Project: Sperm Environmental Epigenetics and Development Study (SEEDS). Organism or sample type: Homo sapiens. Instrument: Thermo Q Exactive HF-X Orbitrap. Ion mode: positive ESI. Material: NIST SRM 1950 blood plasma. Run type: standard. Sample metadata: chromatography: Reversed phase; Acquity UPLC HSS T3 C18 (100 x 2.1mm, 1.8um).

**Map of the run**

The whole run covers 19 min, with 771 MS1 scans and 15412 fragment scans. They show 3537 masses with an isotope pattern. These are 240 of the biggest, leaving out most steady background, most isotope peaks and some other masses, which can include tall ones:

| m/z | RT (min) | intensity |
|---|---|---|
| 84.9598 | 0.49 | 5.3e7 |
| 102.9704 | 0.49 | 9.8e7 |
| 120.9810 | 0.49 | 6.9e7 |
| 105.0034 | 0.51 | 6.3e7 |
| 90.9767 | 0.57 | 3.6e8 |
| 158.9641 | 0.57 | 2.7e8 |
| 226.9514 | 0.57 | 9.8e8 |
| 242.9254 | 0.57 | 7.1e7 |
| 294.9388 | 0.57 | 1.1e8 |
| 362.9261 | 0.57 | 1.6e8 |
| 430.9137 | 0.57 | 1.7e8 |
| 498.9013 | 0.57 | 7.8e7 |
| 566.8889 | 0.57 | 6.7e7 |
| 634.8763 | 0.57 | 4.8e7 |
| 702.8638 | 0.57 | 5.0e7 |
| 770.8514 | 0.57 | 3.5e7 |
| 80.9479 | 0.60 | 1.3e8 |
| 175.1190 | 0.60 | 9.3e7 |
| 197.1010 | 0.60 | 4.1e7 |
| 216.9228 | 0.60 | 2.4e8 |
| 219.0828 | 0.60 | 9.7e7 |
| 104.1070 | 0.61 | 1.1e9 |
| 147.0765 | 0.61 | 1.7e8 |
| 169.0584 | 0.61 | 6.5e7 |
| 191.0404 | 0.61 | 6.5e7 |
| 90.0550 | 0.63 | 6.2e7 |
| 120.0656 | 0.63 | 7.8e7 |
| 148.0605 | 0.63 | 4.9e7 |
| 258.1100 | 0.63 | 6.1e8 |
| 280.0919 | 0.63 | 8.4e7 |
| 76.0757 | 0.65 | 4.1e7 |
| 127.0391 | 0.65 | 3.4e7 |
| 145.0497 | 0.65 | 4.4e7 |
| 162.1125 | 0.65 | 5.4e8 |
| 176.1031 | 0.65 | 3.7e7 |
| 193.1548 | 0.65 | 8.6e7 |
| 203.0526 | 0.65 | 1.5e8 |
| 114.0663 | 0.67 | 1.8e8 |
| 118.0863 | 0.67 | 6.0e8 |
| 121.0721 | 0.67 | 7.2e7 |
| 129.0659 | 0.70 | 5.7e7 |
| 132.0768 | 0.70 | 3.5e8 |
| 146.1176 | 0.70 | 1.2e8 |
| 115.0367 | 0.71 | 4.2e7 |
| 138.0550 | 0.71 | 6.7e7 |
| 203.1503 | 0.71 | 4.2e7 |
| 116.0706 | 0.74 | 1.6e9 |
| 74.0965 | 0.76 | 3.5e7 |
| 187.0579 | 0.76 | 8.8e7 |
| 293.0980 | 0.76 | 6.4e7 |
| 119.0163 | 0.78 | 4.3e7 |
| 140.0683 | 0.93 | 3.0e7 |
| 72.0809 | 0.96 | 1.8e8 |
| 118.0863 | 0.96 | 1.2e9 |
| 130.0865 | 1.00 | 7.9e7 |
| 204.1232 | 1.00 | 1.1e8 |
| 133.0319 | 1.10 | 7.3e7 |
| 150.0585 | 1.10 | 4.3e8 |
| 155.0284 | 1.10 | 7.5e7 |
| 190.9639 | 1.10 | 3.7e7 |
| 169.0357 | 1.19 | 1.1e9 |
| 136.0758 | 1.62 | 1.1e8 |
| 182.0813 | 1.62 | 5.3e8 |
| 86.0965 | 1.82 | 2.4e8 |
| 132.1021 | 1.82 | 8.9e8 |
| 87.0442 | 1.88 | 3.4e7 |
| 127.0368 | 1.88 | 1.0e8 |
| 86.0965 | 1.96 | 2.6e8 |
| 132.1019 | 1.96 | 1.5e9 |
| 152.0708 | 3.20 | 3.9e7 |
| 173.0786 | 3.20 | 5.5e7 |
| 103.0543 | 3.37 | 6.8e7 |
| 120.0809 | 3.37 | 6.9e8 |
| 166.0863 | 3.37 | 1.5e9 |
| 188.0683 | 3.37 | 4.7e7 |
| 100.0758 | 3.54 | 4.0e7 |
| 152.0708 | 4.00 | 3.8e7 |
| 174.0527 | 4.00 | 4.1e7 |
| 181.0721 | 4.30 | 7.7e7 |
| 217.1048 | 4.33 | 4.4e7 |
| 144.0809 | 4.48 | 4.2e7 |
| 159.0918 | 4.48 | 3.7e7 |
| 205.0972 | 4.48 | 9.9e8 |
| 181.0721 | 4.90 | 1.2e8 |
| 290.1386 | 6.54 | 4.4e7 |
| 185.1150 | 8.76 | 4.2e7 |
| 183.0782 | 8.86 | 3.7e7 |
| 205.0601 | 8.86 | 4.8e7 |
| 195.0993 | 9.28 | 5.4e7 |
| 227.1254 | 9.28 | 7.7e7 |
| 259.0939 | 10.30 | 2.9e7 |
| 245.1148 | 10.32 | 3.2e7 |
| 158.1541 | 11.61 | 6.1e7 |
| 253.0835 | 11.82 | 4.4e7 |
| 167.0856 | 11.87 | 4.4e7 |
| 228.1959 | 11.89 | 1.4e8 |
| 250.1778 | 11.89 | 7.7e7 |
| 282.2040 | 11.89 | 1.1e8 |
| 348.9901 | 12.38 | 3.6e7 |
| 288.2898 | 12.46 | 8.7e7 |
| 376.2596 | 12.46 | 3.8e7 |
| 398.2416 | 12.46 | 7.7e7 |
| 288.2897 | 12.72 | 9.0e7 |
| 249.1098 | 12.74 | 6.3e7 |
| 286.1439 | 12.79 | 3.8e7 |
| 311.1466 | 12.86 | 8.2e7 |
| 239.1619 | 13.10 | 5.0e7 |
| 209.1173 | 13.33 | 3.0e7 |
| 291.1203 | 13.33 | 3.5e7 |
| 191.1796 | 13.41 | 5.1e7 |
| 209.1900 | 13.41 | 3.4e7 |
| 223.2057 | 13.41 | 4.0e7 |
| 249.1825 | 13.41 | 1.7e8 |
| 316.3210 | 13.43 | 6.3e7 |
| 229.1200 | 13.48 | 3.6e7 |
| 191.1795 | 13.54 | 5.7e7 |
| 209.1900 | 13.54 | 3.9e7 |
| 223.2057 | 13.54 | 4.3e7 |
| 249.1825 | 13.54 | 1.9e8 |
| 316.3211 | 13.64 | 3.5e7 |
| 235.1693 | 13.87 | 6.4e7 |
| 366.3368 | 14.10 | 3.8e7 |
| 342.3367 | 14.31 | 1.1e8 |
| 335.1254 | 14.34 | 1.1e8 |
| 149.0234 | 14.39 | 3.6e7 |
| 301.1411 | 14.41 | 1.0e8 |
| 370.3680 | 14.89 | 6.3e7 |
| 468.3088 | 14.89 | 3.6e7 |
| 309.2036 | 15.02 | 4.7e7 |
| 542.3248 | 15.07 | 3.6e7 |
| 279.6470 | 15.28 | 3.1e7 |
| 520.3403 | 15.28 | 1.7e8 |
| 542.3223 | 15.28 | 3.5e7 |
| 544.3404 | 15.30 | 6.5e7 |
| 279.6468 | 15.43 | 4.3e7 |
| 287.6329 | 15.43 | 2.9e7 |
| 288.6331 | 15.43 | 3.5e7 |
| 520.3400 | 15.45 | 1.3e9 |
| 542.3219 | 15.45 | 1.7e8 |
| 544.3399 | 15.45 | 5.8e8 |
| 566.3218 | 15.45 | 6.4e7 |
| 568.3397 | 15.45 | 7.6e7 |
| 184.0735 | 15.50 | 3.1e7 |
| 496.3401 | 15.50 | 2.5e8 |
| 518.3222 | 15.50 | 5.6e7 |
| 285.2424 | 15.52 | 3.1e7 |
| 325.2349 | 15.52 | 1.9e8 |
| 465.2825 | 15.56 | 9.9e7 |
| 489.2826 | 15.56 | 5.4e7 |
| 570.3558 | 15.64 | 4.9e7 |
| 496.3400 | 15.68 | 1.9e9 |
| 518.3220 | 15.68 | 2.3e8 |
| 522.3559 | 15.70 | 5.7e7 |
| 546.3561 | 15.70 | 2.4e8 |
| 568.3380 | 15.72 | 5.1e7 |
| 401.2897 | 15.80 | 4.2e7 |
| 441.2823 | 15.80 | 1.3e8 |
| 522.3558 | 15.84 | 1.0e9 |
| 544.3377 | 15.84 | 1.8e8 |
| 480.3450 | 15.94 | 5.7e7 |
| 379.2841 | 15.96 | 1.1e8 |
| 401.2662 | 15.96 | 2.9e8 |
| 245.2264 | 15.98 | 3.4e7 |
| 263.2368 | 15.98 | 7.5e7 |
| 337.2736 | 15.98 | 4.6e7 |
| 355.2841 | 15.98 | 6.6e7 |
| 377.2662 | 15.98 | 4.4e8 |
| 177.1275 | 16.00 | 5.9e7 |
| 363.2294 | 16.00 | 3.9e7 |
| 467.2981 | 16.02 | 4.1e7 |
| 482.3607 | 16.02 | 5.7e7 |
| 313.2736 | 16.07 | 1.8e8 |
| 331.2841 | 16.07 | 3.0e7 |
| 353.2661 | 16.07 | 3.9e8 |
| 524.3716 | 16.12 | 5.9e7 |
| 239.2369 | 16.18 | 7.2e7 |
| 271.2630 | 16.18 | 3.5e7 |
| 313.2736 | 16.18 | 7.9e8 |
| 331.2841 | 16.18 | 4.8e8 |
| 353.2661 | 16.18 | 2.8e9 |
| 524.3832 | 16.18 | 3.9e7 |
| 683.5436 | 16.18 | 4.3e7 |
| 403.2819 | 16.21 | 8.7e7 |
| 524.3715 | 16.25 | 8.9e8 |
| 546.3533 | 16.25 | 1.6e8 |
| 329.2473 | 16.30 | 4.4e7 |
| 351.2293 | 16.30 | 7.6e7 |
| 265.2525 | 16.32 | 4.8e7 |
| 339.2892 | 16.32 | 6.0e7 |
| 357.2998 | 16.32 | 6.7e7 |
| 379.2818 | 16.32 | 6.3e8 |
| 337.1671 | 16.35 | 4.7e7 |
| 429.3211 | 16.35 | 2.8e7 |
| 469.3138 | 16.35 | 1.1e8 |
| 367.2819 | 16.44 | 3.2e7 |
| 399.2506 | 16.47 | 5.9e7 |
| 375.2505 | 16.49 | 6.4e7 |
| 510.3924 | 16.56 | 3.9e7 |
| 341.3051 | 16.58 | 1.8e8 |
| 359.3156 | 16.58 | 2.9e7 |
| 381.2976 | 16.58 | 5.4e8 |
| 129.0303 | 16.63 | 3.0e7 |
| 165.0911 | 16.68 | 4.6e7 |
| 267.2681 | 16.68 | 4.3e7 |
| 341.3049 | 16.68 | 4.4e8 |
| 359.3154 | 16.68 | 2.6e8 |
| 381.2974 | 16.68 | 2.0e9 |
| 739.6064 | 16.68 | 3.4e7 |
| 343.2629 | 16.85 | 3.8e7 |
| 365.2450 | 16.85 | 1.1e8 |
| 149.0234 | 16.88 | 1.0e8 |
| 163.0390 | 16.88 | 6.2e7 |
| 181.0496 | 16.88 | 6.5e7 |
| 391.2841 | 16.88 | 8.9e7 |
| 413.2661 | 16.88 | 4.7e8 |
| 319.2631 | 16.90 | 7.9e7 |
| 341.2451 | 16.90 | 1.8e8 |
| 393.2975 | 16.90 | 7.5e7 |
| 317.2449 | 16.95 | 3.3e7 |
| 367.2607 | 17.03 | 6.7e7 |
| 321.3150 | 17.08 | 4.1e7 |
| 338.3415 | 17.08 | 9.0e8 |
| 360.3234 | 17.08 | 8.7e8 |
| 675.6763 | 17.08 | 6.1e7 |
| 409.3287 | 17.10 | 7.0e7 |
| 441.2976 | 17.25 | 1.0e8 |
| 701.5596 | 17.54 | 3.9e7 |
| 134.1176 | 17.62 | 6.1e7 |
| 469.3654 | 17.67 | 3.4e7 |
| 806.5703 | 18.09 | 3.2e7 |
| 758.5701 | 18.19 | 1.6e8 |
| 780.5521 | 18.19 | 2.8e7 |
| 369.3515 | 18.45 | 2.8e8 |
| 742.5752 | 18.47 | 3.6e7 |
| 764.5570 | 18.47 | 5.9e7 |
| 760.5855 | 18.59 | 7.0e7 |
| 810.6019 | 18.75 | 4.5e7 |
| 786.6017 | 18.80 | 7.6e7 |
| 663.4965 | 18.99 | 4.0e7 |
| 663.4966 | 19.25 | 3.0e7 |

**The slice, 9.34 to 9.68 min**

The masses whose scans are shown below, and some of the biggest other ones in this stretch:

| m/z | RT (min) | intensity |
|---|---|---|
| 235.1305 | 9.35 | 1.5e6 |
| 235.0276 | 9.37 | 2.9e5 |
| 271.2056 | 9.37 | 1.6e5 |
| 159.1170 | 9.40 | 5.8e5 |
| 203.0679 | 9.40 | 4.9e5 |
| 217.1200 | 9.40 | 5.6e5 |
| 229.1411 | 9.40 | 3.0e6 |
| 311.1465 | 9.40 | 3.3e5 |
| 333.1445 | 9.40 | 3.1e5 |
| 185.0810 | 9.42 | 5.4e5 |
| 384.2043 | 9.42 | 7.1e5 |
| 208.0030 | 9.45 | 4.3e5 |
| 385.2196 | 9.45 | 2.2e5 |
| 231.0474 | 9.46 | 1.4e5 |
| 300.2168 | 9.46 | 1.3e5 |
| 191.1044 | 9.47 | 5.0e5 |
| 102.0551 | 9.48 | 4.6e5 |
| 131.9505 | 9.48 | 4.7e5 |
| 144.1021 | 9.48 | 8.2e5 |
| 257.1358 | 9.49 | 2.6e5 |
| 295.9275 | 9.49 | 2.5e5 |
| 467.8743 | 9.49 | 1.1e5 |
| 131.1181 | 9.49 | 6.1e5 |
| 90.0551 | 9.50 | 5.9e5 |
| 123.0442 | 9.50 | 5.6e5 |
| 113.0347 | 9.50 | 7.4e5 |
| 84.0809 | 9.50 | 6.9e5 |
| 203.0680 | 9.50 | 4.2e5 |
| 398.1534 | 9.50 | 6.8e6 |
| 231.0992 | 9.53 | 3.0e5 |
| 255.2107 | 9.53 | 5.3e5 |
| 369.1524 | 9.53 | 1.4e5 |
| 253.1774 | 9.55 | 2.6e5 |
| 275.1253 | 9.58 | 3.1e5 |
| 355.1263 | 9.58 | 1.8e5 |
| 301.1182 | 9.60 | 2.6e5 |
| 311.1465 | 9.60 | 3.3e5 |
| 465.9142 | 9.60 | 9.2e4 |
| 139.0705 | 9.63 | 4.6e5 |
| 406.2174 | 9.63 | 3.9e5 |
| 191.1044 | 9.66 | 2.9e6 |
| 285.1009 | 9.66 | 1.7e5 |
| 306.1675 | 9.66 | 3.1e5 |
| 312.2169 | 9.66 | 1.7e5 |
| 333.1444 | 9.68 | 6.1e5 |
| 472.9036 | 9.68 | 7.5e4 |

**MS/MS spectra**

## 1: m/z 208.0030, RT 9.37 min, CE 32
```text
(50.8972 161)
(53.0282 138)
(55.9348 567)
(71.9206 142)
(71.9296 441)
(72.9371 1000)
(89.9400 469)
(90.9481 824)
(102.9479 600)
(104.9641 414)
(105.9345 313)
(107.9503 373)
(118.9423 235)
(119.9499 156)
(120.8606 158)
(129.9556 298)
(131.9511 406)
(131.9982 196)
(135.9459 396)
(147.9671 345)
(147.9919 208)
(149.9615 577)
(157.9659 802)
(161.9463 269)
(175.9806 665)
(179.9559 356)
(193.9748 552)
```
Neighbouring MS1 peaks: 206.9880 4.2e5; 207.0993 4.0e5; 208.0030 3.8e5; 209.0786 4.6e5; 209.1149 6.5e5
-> Reads as inorganic or metal-containing ion. The spectrum may be mixed.

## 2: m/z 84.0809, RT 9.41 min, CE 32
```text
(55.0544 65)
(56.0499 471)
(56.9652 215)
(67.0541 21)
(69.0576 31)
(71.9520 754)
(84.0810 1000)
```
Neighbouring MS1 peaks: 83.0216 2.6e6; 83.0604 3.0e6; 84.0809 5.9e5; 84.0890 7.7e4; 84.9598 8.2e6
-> Composition C5H10N+; not identified further. The spectrum may be mixed.

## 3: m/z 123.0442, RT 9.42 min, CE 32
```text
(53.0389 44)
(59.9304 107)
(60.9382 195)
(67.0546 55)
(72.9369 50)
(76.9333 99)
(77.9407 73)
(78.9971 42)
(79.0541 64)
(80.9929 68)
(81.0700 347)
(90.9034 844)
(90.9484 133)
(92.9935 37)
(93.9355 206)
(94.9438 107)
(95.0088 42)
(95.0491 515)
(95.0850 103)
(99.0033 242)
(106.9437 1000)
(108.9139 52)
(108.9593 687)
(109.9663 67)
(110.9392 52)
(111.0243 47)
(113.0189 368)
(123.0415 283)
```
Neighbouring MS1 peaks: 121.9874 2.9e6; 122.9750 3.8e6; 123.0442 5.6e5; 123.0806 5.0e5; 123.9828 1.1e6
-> Tentative composition C7H7O2+. This spectrum alone may not be enough to confirm it. Much of the strong signal is not assigned to this ion. The spectrum may be mixed.

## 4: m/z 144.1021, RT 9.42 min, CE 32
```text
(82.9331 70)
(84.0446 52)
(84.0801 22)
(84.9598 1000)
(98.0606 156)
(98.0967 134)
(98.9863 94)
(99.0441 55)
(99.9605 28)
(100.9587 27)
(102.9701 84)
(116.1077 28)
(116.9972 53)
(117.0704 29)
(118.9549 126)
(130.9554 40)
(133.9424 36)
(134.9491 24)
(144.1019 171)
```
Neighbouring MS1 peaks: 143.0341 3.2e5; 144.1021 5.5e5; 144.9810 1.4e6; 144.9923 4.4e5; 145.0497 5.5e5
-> Composition C7H14NO2+; not identified further. Much of the strong signal is not assigned to this ion. The spectrum may be mixed.

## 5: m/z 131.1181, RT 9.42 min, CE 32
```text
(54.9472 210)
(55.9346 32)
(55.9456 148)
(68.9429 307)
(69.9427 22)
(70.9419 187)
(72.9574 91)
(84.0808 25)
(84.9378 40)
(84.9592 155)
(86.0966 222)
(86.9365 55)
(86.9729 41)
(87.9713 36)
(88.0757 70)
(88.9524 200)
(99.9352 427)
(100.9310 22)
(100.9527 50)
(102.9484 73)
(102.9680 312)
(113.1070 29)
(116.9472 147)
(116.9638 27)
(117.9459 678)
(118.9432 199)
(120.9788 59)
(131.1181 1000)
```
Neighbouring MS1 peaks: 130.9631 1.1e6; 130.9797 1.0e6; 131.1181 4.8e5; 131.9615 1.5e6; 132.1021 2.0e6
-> Reads as inorganic or metal-containing ion. The spectrum may be mixed.

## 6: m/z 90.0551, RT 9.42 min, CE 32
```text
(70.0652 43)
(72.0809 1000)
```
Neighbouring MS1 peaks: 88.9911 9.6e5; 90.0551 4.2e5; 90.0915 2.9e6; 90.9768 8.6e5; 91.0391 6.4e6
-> Tentative composition C3H8NO2+. Much of the strong signal is not assigned to this ion. The spectrum may be mixed.

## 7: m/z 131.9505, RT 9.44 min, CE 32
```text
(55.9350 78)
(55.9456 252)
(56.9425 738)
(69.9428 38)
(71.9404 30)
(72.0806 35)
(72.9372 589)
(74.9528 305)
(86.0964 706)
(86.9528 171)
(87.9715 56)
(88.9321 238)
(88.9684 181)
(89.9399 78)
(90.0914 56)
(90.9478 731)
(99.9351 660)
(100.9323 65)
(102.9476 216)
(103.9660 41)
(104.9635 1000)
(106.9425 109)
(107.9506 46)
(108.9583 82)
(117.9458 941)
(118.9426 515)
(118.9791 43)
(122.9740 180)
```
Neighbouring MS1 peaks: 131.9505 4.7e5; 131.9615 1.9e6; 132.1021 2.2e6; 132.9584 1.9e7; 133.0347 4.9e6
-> Reads as inorganic or metal-containing ion. The spectrum may be mixed.

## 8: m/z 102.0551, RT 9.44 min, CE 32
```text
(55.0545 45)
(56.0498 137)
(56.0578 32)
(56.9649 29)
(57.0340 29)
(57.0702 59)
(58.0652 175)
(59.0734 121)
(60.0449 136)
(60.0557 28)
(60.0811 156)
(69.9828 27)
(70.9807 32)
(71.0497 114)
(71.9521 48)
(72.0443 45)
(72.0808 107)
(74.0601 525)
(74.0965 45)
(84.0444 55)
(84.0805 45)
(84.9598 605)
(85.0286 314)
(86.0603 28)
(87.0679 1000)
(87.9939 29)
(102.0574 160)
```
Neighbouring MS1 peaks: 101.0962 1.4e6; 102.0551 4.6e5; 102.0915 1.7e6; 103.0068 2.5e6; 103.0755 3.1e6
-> Ion C4H8NO2+, likely [M+H]+ of C4H7NO2; structure open. The spectrum may be mixed.

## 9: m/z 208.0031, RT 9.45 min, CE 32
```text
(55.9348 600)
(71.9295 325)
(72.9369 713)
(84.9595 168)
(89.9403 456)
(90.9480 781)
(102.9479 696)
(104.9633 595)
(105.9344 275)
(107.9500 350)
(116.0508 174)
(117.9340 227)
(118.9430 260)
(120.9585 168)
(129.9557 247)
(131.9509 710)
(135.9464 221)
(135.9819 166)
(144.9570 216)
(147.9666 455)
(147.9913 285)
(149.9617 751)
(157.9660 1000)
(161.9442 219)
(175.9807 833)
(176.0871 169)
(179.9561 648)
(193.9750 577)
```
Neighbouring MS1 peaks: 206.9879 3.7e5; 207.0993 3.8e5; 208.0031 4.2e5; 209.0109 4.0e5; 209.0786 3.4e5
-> Reads as inorganic or metal-containing ion.

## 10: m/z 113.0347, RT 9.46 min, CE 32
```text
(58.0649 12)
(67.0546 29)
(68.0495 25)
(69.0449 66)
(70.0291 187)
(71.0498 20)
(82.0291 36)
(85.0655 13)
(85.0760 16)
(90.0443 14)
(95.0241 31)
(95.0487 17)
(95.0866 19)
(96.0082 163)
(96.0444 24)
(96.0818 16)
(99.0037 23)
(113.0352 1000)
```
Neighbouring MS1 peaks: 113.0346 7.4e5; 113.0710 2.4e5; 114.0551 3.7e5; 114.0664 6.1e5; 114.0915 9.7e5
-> [M+H]+ of C4H4N2O2; best candidate, uncertain: Uracil, O=c1cc[nH]c(=O)[nH]1. The spectrum may be mixed.
Possible structures for C4H4N2O2 [M+H]+ (probability):
  Uracil, O=c1cc[nH]c(=O)[nH]1, p=0.65
  something else, p=0.35
Annotated peaks:
  69.0449 C3H5N2+ (loss of CO2)
  70.0291 C3H4NO+ (loss of HNCO)
  95.0241 C4H3N2O+ (loss of H2O)
  96.0082 C4H2NO2+ (loss of NH3)
  113.0352 C4H5N2O2+ (precursor)

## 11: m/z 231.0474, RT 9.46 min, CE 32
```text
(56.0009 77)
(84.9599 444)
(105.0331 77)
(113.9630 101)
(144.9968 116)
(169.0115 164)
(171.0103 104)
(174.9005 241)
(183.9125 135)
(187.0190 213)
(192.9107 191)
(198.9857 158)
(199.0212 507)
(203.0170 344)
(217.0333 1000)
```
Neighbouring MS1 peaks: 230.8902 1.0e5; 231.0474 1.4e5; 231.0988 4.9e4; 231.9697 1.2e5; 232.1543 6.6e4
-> Losses from the precursor: C2H4 to 203.0170, CH4O to 199.0212. Formula: undetermined. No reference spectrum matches. The spectrum may be mixed.

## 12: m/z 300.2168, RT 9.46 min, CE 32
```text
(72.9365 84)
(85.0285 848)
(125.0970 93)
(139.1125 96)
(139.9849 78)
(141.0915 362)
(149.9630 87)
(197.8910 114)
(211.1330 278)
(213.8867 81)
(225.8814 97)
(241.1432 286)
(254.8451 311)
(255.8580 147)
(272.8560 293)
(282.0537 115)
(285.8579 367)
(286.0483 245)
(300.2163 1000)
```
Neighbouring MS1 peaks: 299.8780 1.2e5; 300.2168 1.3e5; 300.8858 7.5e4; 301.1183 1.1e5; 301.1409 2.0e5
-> Tentative composition C16H30NO4+. This scan alone may not settle the call. The spectrum may be mixed.
Annotated peaks:
  85.0285 C4H5O2+
  125.0970 C8H13O+
  139.1125 C9H15O+
  141.0915 C8H13O2+
  211.1330 C12H19O3+ (loss of C4H11NO)
  241.1432 C13H21O4+ (loss of C3H9N)
  300.2163 C16H30NO4+ (precursor)

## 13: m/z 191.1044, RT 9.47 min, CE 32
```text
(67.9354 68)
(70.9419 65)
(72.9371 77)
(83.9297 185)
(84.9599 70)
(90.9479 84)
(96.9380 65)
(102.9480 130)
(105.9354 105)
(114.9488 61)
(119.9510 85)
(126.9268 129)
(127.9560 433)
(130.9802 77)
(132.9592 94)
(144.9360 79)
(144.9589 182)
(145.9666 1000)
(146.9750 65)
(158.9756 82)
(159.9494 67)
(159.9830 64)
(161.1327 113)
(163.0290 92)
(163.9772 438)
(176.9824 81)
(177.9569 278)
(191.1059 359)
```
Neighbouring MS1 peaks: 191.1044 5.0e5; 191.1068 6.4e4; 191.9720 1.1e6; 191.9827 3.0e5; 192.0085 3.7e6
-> Reads as inorganic or metal-containing ion. The spectrum may be mixed.

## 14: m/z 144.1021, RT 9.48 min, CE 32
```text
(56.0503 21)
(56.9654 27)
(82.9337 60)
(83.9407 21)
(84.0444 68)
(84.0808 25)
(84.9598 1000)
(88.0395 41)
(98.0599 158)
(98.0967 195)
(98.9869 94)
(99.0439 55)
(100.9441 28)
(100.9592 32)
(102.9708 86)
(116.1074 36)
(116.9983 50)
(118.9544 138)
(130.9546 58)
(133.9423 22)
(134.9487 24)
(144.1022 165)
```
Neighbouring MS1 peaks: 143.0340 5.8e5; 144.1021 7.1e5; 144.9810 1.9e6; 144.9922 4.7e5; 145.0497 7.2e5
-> Composition C7H14NO2+; not identified further. Much of the strong signal is not assigned to this ion. The spectrum may be mixed.

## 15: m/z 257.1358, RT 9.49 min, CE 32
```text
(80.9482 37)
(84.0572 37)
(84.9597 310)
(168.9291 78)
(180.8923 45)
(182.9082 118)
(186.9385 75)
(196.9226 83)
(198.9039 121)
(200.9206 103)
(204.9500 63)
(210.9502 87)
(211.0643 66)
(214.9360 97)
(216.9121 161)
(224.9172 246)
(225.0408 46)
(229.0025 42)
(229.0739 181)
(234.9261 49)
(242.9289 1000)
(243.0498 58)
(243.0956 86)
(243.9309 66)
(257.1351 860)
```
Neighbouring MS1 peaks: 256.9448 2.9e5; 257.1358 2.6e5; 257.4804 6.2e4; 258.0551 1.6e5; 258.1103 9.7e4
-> Reads as inorganic or metal-containing ion. The spectrum may be mixed.

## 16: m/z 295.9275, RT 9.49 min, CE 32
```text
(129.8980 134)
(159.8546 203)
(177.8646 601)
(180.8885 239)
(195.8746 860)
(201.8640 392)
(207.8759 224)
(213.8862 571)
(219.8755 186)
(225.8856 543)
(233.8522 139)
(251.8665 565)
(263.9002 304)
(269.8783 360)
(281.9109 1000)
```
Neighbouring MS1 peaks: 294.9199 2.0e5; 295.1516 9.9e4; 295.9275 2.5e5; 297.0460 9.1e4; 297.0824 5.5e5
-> Reads as inorganic or metal-containing ion.

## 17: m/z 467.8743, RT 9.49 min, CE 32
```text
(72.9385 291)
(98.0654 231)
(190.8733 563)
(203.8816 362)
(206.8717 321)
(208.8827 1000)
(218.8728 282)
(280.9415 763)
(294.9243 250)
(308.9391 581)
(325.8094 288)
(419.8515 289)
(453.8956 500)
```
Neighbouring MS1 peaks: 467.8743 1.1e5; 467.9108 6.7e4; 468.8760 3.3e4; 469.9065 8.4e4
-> Reads as inorganic or metal-containing ion.

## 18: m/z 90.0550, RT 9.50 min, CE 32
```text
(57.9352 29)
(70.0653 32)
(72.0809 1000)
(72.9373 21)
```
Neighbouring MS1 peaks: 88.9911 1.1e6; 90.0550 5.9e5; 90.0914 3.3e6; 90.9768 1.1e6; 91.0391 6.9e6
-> Tentative composition C3H8NO2+. Much of the strong signal is not assigned to this ion. The spectrum may be mixed.

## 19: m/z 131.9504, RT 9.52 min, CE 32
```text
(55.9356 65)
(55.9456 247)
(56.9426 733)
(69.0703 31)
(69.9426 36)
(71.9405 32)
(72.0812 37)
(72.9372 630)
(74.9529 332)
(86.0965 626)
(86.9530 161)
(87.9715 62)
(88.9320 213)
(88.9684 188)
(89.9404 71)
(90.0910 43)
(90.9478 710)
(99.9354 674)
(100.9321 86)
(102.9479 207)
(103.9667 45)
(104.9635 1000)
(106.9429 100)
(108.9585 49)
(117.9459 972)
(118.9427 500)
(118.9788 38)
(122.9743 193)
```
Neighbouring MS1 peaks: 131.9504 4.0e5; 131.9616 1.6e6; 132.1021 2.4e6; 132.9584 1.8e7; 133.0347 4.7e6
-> Reads as inorganic or metal-containing ion. The spectrum may be mixed.

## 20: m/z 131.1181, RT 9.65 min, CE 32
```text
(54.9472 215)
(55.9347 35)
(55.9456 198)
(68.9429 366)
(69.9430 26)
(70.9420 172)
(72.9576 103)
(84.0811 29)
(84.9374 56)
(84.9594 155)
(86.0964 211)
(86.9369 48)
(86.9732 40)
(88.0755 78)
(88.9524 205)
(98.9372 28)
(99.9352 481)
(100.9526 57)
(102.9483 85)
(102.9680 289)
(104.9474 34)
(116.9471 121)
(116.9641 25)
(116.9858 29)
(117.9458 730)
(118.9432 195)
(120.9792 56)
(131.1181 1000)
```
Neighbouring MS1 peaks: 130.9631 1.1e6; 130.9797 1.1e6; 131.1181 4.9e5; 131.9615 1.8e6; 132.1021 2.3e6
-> Reads as inorganic or metal-containing ion. The spectrum may be mixed.

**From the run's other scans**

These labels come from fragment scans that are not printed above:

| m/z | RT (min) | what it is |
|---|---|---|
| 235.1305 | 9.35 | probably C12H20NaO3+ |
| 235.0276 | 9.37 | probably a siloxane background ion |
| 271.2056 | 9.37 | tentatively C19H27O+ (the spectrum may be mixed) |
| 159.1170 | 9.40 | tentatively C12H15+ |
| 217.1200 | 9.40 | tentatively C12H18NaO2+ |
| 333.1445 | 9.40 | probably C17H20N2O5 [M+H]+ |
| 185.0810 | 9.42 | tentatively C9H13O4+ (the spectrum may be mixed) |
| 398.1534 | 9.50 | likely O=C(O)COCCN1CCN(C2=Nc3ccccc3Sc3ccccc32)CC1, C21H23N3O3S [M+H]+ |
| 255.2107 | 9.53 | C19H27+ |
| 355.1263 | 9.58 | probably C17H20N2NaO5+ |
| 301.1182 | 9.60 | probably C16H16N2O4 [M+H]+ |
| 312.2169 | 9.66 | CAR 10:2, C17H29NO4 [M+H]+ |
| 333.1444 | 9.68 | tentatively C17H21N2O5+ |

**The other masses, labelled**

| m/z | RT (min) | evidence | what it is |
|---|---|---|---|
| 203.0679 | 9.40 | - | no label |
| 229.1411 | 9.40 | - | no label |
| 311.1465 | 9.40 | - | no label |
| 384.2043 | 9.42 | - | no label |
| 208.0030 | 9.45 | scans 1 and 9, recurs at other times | probably an inorganic or metal-containing ion (perhaps background, or a peak's tail) |
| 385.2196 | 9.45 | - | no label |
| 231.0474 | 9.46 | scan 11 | no label |
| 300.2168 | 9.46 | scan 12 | tentatively C16H30NO4+ (the spectrum may be mixed) |
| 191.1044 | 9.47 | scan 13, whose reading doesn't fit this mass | no label |
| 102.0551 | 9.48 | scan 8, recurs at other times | probably C4H7NO2 [M+H]+ (the spectrum may be mixed) (perhaps background, or a peak's tail) |
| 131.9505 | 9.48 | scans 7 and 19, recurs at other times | probably an inorganic or metal-containing ion (perhaps background, or a peak's tail) |
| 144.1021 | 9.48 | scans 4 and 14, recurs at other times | probably C7H14NO2+ (the spectrum may be mixed) (perhaps background, or a peak's tail) |
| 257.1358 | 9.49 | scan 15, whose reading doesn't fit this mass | no label |
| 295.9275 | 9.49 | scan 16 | probably an inorganic or metal-containing ion |
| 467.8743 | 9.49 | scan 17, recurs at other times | probably an inorganic or metal-containing ion (perhaps background, or a peak's tail) |
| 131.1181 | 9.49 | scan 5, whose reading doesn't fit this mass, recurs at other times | no label (perhaps background, or a peak's tail) |
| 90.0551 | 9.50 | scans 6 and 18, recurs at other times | tentatively C3H8NO2+ (the spectrum may be mixed) (perhaps background, or a peak's tail) |
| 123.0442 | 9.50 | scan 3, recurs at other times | tentatively C7H7O2+ (the spectrum may be mixed) (perhaps background, or a peak's tail) |
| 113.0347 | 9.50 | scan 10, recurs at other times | tentatively Uracil, C4H4N2O2 [M+H]+ (the spectrum may be mixed) (perhaps background, or a peak's tail) |
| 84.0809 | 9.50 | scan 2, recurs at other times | probably C5H10N+ (the spectrum may be mixed) (perhaps background, or a peak's tail) |
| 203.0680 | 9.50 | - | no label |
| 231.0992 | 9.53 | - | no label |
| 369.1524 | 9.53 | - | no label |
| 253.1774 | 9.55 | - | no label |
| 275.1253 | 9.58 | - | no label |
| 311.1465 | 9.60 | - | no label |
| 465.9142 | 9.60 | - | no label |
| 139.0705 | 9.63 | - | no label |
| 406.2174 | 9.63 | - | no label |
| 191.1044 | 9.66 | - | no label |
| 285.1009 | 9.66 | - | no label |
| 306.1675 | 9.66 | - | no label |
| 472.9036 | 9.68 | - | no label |